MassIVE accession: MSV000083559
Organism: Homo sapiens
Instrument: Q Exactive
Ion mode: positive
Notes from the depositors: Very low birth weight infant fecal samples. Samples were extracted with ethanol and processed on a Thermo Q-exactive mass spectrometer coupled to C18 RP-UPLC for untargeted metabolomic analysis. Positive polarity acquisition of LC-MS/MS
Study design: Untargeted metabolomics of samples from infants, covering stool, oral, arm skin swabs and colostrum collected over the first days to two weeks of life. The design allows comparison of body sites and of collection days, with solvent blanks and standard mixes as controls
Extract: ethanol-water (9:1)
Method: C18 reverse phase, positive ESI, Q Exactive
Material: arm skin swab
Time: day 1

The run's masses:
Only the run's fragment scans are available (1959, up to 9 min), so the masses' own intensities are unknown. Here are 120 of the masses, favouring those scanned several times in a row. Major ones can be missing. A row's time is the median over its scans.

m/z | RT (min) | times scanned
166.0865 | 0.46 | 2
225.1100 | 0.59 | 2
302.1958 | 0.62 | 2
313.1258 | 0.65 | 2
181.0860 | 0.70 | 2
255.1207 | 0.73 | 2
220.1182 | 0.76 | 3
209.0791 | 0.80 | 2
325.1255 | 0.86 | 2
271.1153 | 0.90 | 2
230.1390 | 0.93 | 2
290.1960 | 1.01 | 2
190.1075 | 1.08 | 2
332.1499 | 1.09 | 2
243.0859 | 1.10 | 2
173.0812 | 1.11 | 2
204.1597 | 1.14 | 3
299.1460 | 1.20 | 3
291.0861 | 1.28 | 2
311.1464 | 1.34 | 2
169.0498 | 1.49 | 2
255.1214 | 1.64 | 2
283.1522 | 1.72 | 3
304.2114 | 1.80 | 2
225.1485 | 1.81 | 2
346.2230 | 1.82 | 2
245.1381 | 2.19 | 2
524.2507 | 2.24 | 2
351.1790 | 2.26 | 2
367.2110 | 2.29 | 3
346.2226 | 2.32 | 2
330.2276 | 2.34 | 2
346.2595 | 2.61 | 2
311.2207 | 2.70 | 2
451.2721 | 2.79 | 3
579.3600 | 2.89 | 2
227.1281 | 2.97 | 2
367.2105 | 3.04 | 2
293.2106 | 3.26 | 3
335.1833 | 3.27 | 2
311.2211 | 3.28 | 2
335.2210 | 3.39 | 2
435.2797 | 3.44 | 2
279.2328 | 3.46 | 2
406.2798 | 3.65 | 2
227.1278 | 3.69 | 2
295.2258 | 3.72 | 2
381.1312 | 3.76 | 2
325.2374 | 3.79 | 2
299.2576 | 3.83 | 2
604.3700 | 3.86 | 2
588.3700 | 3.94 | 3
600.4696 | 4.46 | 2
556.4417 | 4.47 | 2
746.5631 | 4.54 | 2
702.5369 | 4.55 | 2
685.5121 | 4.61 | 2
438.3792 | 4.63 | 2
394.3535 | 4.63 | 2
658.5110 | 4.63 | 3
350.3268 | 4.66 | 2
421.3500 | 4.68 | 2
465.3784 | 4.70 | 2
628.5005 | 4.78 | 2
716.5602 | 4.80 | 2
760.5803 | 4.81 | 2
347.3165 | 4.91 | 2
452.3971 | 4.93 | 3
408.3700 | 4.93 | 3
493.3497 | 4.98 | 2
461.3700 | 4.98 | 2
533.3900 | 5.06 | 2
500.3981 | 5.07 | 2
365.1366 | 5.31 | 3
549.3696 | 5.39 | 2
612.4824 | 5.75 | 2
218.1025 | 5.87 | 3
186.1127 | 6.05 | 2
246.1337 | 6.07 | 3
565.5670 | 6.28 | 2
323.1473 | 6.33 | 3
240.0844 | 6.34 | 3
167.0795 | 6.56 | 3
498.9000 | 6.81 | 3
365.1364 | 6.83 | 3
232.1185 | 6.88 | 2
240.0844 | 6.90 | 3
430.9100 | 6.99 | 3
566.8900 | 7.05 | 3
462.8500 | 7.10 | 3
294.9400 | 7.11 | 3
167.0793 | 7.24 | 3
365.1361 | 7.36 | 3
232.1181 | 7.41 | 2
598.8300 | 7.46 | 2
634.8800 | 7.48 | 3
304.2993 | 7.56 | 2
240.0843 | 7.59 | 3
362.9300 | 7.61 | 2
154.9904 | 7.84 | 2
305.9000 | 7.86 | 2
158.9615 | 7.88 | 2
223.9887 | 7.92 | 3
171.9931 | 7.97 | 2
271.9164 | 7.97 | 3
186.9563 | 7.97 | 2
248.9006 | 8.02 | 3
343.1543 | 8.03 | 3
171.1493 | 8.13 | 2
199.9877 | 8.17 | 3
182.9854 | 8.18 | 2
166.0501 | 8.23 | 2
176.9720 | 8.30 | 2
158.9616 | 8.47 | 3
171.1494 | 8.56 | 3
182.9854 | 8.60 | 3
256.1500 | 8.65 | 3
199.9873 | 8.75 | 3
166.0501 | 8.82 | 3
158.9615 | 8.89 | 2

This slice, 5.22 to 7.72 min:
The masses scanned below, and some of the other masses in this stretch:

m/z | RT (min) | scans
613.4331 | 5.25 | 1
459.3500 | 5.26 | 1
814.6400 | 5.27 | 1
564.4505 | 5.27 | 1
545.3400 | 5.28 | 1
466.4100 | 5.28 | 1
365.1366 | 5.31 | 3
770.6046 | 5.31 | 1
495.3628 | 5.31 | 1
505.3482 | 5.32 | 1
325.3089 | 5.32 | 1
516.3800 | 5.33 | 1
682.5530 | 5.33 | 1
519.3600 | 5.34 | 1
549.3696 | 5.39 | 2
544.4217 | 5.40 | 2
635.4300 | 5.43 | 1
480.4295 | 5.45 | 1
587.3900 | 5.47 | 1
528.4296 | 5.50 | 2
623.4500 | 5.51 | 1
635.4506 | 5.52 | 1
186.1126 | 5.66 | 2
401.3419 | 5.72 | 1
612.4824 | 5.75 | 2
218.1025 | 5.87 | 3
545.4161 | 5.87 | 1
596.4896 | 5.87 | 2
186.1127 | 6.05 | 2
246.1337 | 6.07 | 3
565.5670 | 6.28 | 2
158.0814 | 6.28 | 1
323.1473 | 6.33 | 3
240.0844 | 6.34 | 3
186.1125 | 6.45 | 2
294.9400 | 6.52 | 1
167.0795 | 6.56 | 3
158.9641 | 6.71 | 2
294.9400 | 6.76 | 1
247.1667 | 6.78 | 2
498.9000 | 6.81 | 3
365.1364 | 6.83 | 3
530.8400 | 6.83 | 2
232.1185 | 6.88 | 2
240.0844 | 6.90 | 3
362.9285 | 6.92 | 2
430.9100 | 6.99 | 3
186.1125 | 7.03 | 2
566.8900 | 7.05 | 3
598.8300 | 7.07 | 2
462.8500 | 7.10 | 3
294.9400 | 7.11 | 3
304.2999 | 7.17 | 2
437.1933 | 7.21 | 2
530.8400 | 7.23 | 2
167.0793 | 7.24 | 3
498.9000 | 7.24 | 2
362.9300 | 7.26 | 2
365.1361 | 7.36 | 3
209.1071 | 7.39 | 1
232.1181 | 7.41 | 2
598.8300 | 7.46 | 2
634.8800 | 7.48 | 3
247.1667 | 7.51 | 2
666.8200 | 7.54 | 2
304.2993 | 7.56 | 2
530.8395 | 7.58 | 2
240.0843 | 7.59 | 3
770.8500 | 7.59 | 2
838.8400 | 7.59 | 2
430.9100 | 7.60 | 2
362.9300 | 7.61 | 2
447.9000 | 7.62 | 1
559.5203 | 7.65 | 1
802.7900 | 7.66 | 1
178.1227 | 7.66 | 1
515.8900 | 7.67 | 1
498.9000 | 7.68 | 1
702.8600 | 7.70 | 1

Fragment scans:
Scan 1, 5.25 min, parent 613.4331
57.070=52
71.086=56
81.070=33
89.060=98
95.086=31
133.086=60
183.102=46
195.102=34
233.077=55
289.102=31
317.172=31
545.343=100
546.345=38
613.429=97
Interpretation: By mass alone: 95.086 C7H11+, 89.060 C4H9O2+, 81.070 C6H9+, 71.086 C5H11+, 57.070 C4H9+. Commonly read as 89.060 (polyethylene glycol unit), though other structures fit.

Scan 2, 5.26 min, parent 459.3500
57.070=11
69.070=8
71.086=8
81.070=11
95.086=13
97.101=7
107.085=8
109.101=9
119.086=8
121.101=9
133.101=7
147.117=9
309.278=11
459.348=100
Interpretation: Ion formula probably C29H47O4+. Another ion of the same compound would help confirm this.
Fragment ions: 57.070 C4H9+ | 69.070 C5H9+ | 71.086 C5H11+ | 81.070 C6H9+ | 95.086 C7H11+ | 97.101 C7H13+ | 107.085 C8H11+ | 109.101 C8H13+ | 119.086 C9H11+ | 133.101 C10H13+ | 147.117 C11H15+ | 309.278 C20H37O2+ | 459.348 C29H47O4+ precursor

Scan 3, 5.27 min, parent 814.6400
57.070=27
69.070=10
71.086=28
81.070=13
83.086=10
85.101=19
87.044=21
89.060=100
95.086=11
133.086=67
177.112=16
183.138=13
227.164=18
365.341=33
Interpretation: By mass alone: 95.086 C7H11+, 89.060 C4H9O2+, 87.044 C4H7O2+, 85.101 C6H13+, 83.086 C6H11+, 81.070 C6H9+, 71.086 C5H11+, 69.070 C5H9+, 57.070 C4H9+. Commonly read as 89.060 (polyethylene glycol unit), though other structures fit.

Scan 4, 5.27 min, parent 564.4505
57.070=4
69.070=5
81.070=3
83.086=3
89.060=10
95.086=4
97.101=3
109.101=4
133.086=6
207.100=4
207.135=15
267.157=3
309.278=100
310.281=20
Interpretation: [M+NH4]+ of C30H58O8; a weak lead is CCCCCCCCC=CCCCCCCCC(=O)OCCOCCOCCOCCOCCOCCO or something close to it.
Fragment ions: 69.070 C5H9+ | 95.086 C7H11+ | 309.278 C20H37O2+

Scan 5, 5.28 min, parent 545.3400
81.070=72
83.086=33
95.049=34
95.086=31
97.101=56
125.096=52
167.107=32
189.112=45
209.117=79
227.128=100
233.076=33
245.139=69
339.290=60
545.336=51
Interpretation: By mass alone: 97.101 C7H13+, 95.086 C7H11+, 83.086 C6H11+, 81.070 C6H9+.

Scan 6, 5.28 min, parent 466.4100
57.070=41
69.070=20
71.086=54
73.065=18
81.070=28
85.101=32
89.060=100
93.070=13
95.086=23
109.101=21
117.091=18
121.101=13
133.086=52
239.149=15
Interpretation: [M+NH4]+ of C25H52O6; a weak lead is CCCCCCCCCCCCCCCOCCOCCOCCOCCOCCO or something close to it.
Chance of each structure for C25H52O6 [M+NH4]+: CCCCCCCCCCCCCCCOCCOCCOCCOCCOCCO (29%) | CC(C)CCCC(C)CCCC(C)CCOCCOCCOCCOCCOCCO (3%) | not listed (68%)
Fragment ions: 57.070 C4H9+ | 69.070 C5H9+ | 71.086 C5H11+ | 73.065 C4H9O+ | 81.070 C6H9+ | 85.101 C6H13+ | 93.070 C7H9+ | 95.086 C7H11+ | 109.101 C8H13+ | 117.091 C6H13O2+ | 239.149 C10H23O6+

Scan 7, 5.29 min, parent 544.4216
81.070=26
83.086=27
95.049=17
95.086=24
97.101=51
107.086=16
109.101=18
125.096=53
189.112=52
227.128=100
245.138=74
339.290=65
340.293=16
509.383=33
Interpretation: Ion formula probably C30H58NO7+.
Fragment ions: 81.070 C6H9+ | 83.086 C6H11+ | 95.049 C6H7O+ | 95.086 C7H11+ | 97.101 C7H13+ | 107.086 C8H11+ | 109.101 C8H13+ | 189.112 C9H17O4+ | 227.128 C12H19O4+ | 245.138 C12H21O5+ | 339.290 C21H39O3+ | 509.383 C30H53O6+ loss of H2O + NH3

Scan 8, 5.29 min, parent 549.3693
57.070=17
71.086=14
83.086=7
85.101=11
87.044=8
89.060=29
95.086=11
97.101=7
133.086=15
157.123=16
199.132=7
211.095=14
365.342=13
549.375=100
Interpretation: By mass alone: 157.123 C9H17O2+, 97.101 C7H13+, 95.086 C7H11+, 89.060 C4H9O2+, 87.044 C4H7O2+, 85.101 C6H13+, 83.086 C6H11+, 71.086 C5H11+, 57.070 C4H9+. Commonly read as 89.060 (polyethylene glycol unit), though other structures fit.

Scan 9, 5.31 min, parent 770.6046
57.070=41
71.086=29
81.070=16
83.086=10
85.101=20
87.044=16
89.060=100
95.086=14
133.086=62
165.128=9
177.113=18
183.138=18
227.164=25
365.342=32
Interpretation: Ion formula probably C40H84NO12+. A better scan would help confirm this.
Chance of each structure for C40H80O12 [M+NH4]+: CCCCCCCCC=CCCCCCCCCOCCOCCOCCOCCOCCOCCOCCOCCOCCOCCOCCO (in silico) (13%) | not listed (87%)
Fragment ions: 57.070 C4H9+ | 71.086 C5H11+ | 81.070 C6H9+ | 83.086 C6H11+ | 85.101 C6H13+ | 87.044 C4H7O2+ | 89.060 C4H9O2+ | 95.086 C7H11+ | 133.086 C6H13O3+ | 165.128 C11H17O+ | 177.113 C8H17O4+ | 183.138 C11H19O2+ | 227.164 C13H23O3+ | 365.342 C24H45O2+

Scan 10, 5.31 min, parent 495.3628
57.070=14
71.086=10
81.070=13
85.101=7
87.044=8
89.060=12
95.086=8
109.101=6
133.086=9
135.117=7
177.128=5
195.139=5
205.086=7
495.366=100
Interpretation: Ion formula probably C27H52NaO6+.
Fragment ions: 57.070 C4H9+ | 71.086 C5H11+ | 81.070 C6H9+ | 85.101 C6H13+ | 87.044 C4H7O2+ | 95.086 C7H11+ | 109.101 C8H13+ | 135.117 C10H15+ | 177.128 C12H17O+ | 195.139 C12H19O2+ | 495.366 C27H52NaO6+ precursor

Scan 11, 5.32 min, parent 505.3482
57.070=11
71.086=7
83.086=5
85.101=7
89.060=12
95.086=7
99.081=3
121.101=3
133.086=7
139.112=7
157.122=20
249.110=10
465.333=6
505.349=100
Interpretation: By mass alone: 95.086 C7H11+, 89.060 C4H9O2+, 85.101 C6H13+, 83.086 C6H11+, 71.086 C5H11+, 57.070 C4H9+. Commonly read as 89.060 (polyethylene glycol unit), though other structures fit. Tentative formulas, best first: C25H49N2O8+ 0.27.

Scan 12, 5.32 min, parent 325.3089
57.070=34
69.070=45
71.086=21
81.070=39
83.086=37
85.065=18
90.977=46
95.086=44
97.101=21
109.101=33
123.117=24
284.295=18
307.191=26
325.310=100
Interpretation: The ion is C21H41O2+.
Fragment ions: 57.070 C4H9+ | 69.070 C5H9+ | 71.086 C5H11+ | 81.070 C6H9+ | 83.086 C6H11+ | 85.065 C5H9O+ | 95.086 C7H11+ | 97.101 C7H13+ | 109.101 C8H13+ | 123.117 C9H15+ | 325.310 C21H41O2+ precursor

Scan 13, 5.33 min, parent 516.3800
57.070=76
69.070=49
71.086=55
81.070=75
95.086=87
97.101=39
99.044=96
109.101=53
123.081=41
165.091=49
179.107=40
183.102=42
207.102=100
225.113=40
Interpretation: By mass alone: 109.101 C8H13+, 97.101 C7H13+, 95.086 C7H11+, 81.070 C6H9+, 71.086 C5H11+, 69.070 C5H9+, 57.070 C4H9+. Tentative formulas, best first: C30H50N3O4+ 0.28.

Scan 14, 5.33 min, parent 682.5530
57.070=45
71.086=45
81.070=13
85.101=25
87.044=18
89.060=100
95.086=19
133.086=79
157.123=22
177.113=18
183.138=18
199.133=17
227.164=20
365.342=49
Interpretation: By mass alone: 133.086 C6H13O3+, 95.086 C7H11+, 89.060 C4H9O2+, 87.044 C4H7O2+, 85.101 C6H13+, 81.070 C6H9+, 71.086 C5H11+, 57.070 C4H9+. Commonly read as 133.086 (polyethylene glycol unit), 89.060 (polyethylene glycol unit), though other structures fit.

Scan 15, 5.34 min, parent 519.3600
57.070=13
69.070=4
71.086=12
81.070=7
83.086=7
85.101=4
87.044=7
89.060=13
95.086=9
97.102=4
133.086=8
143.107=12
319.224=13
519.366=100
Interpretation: By mass alone: 143.107 C8H15O2+, 133.086 C6H13O3+, 97.102 C7H13+, 95.086 C7H11+, 89.060 C4H9O2+, 87.044 C4H7O2+, 85.101 C6H13+, 83.086 C6H11+, 81.070 C6H9+, 71.086 C5H11+, 69.070 C5H9+, 57.070 C4H9+. Commonly read as 133.086 (polyethylene glycol unit), 89.060 (polyethylene glycol unit), though other structures fit.

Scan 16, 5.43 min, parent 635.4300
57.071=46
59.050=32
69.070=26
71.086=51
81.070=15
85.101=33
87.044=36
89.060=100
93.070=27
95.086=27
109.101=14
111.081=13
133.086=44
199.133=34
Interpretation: By mass alone: 111.081 C7H11O+, 109.101 C8H13+, 95.086 C7H11+, 93.070 C7H9+, 89.060 C4H9O2+, 87.044 C4H7O2+, 85.101 C6H13+, 81.070 C6H9+, 71.086 C5H11+, 69.070 C5H9+, 59.050 C3H7O+, 57.071 C4H9+. Commonly read as 89.060 (polyethylene glycol unit), though other structures fit.

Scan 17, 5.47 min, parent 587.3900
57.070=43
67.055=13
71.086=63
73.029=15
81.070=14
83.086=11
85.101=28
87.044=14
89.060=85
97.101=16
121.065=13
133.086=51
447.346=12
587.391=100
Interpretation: By mass alone: 97.101 C7H13+, 89.060 C4H9O2+, 87.044 C4H7O2+, 85.101 C6H13+, 83.086 C6H11+, 81.070 C6H9+, 73.029 C3H5O2+, 71.086 C5H11+, 67.055 C5H7+, 57.070 C4H9+. Commonly read as 89.060 (polyethylene glycol unit), though other structures fit. Tentative formulas, best first: C30H55N2O9+ 0.22.

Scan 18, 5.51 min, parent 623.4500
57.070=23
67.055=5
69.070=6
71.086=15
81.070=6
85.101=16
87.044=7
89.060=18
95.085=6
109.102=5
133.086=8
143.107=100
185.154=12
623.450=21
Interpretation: By mass alone: 109.102 C8H13+, 95.085 C7H11+, 89.060 C4H9O2+, 87.044 C4H7O2+, 85.101 C6H13+, 81.070 C6H9+, 71.086 C5H11+, 69.070 C5H9+, 67.055 C5H7+, 57.070 C4H9+. Commonly read as 89.060 (polyethylene glycol unit), though other structures fit. Tentative formulas, best first: C36H63O8+ 0.33.

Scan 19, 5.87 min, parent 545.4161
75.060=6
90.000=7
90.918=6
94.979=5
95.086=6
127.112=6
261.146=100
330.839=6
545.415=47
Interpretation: Ion formula probably C32H58NaO5+. A better scan would help confirm this.
Fragment ions: 95.086 C7H11+ | 127.112 C8H15O+ | 261.146 C14H22NaO3+ | 545.415 C32H58NaO5+ precursor

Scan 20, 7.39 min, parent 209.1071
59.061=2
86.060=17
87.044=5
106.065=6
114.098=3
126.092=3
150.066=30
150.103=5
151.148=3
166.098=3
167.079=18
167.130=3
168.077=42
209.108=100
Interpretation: By mass alone: 87.044 C4H7O2+, 86.060 C4H8NO+, 59.061 C2H7N2+.

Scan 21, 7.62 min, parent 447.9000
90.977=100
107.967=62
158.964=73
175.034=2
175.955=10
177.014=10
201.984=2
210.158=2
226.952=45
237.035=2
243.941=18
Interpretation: Reads as inorganic or metal-containing ion.

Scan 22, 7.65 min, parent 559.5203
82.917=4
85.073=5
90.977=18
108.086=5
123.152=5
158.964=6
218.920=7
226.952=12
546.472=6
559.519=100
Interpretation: Reads as inorganic or metal-containing ion.

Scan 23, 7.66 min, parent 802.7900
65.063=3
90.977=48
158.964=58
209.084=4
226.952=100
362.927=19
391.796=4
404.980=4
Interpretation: Likely salt cluster ion: C9H13O20Cl2Na11K+.

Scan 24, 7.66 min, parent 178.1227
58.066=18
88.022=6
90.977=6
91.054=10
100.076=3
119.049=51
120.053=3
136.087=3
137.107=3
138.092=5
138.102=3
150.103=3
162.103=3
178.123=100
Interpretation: Ion C11H16NO+, likely [M+H]+ of C11H15NO; structure open. A better scan would help confirm this.
Fragment ions: 58.066 C3H8N+ | 91.054 C7H7+ loss of C4H9NO | 100.076 C5H10NO+ loss of C6H6 | 119.049 C8H7O+ loss of C3H9N | 138.092 C8H12NO+ loss of C3H4 | 178.123 C11H16NO+ precursor

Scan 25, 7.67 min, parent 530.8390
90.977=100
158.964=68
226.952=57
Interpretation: Likely salt cluster ion: C5H9O12Cl2Na7K+.

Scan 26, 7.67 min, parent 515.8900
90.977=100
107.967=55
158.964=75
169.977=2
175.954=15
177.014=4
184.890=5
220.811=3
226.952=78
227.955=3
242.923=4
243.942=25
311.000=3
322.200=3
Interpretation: Reads as inorganic or metal-containing ion.

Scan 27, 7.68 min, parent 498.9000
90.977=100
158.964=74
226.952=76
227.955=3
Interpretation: Reads as salt cluster ion.

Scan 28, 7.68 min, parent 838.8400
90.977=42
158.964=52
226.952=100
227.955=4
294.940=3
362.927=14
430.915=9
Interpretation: Reads as salt cluster ion. A better scan would help confirm this.

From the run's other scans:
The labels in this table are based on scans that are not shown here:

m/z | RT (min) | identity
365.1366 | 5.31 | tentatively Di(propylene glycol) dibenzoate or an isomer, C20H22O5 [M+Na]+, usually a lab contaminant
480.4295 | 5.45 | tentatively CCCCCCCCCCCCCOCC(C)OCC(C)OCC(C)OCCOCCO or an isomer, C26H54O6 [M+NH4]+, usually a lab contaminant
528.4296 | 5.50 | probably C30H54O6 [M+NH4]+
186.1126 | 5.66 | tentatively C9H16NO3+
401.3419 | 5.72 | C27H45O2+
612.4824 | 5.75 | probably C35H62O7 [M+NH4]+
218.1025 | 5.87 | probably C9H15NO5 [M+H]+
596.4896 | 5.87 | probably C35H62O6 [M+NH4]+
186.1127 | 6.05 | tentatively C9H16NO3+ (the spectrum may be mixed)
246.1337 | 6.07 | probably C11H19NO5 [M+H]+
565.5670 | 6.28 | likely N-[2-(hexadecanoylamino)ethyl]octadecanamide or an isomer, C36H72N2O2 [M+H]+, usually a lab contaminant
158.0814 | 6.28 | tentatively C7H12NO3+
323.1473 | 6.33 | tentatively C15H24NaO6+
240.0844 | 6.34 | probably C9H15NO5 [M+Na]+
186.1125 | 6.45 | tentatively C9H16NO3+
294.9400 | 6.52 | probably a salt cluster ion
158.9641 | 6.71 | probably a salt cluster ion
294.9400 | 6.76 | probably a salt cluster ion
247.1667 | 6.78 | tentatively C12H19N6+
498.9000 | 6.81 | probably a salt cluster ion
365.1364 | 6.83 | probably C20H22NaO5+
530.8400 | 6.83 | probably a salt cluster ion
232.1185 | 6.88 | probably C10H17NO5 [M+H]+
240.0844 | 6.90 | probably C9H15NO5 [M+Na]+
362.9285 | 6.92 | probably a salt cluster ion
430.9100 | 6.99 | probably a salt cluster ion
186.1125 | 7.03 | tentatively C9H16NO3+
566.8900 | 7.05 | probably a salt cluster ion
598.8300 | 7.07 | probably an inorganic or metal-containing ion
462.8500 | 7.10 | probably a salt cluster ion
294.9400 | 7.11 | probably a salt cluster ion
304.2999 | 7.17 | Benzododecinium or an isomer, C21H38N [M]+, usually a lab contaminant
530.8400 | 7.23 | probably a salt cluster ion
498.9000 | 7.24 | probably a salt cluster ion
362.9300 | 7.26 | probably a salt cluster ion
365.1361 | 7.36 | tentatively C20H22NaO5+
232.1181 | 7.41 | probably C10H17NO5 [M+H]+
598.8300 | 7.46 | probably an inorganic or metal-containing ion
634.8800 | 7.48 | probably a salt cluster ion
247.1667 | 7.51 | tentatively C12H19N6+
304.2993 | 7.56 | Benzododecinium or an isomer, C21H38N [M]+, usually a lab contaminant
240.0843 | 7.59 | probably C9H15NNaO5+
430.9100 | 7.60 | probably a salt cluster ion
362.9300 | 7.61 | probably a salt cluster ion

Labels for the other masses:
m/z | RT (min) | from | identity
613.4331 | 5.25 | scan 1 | not assigned
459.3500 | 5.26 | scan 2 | tentatively C29H47O4+
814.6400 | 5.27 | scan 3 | not assigned
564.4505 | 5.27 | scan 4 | tentatively CCCCCCCCC=CCCCCCCCC(=O)OCCOCCOCCOCCOCCOCCO or an isomer, C30H58O8 [M+NH4]+, usually a lab contaminant
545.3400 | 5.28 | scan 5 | not assigned
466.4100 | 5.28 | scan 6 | tentatively CCCCCCCCCCCCCCCOCCOCCOCCOCCOCCO or an isomer, C25H52O6 [M+NH4]+, usually a lab contaminant
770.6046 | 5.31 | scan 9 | tentatively C40H84NO12+
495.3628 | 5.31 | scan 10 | tentatively C27H52NaO6+
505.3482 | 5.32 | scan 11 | not assigned
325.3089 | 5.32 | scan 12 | C21H41O2+
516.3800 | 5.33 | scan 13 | not assigned
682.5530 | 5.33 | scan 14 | not assigned
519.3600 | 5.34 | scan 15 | not assigned
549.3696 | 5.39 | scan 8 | not assigned
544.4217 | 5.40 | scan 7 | tentatively C30H58NO7+
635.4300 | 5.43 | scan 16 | not assigned
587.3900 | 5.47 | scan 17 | not assigned
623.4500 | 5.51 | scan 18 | not assigned
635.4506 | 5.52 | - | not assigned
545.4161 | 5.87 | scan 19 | tentatively C32H58NaO5+
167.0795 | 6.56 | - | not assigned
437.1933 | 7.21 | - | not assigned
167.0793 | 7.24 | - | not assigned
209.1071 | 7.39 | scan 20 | not assigned
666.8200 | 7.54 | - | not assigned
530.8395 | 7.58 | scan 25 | probably a salt cluster ion
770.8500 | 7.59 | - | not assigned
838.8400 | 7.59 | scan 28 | probably a salt cluster ion
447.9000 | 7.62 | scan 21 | probably an inorganic or metal-containing ion
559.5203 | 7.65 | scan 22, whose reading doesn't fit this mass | not assigned
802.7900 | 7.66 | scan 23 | probably a salt cluster ion
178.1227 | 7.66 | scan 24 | probably C11H15NO [M+H]+
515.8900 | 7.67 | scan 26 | probably an inorganic or metal-containing ion
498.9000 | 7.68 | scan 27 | probably a salt cluster ion
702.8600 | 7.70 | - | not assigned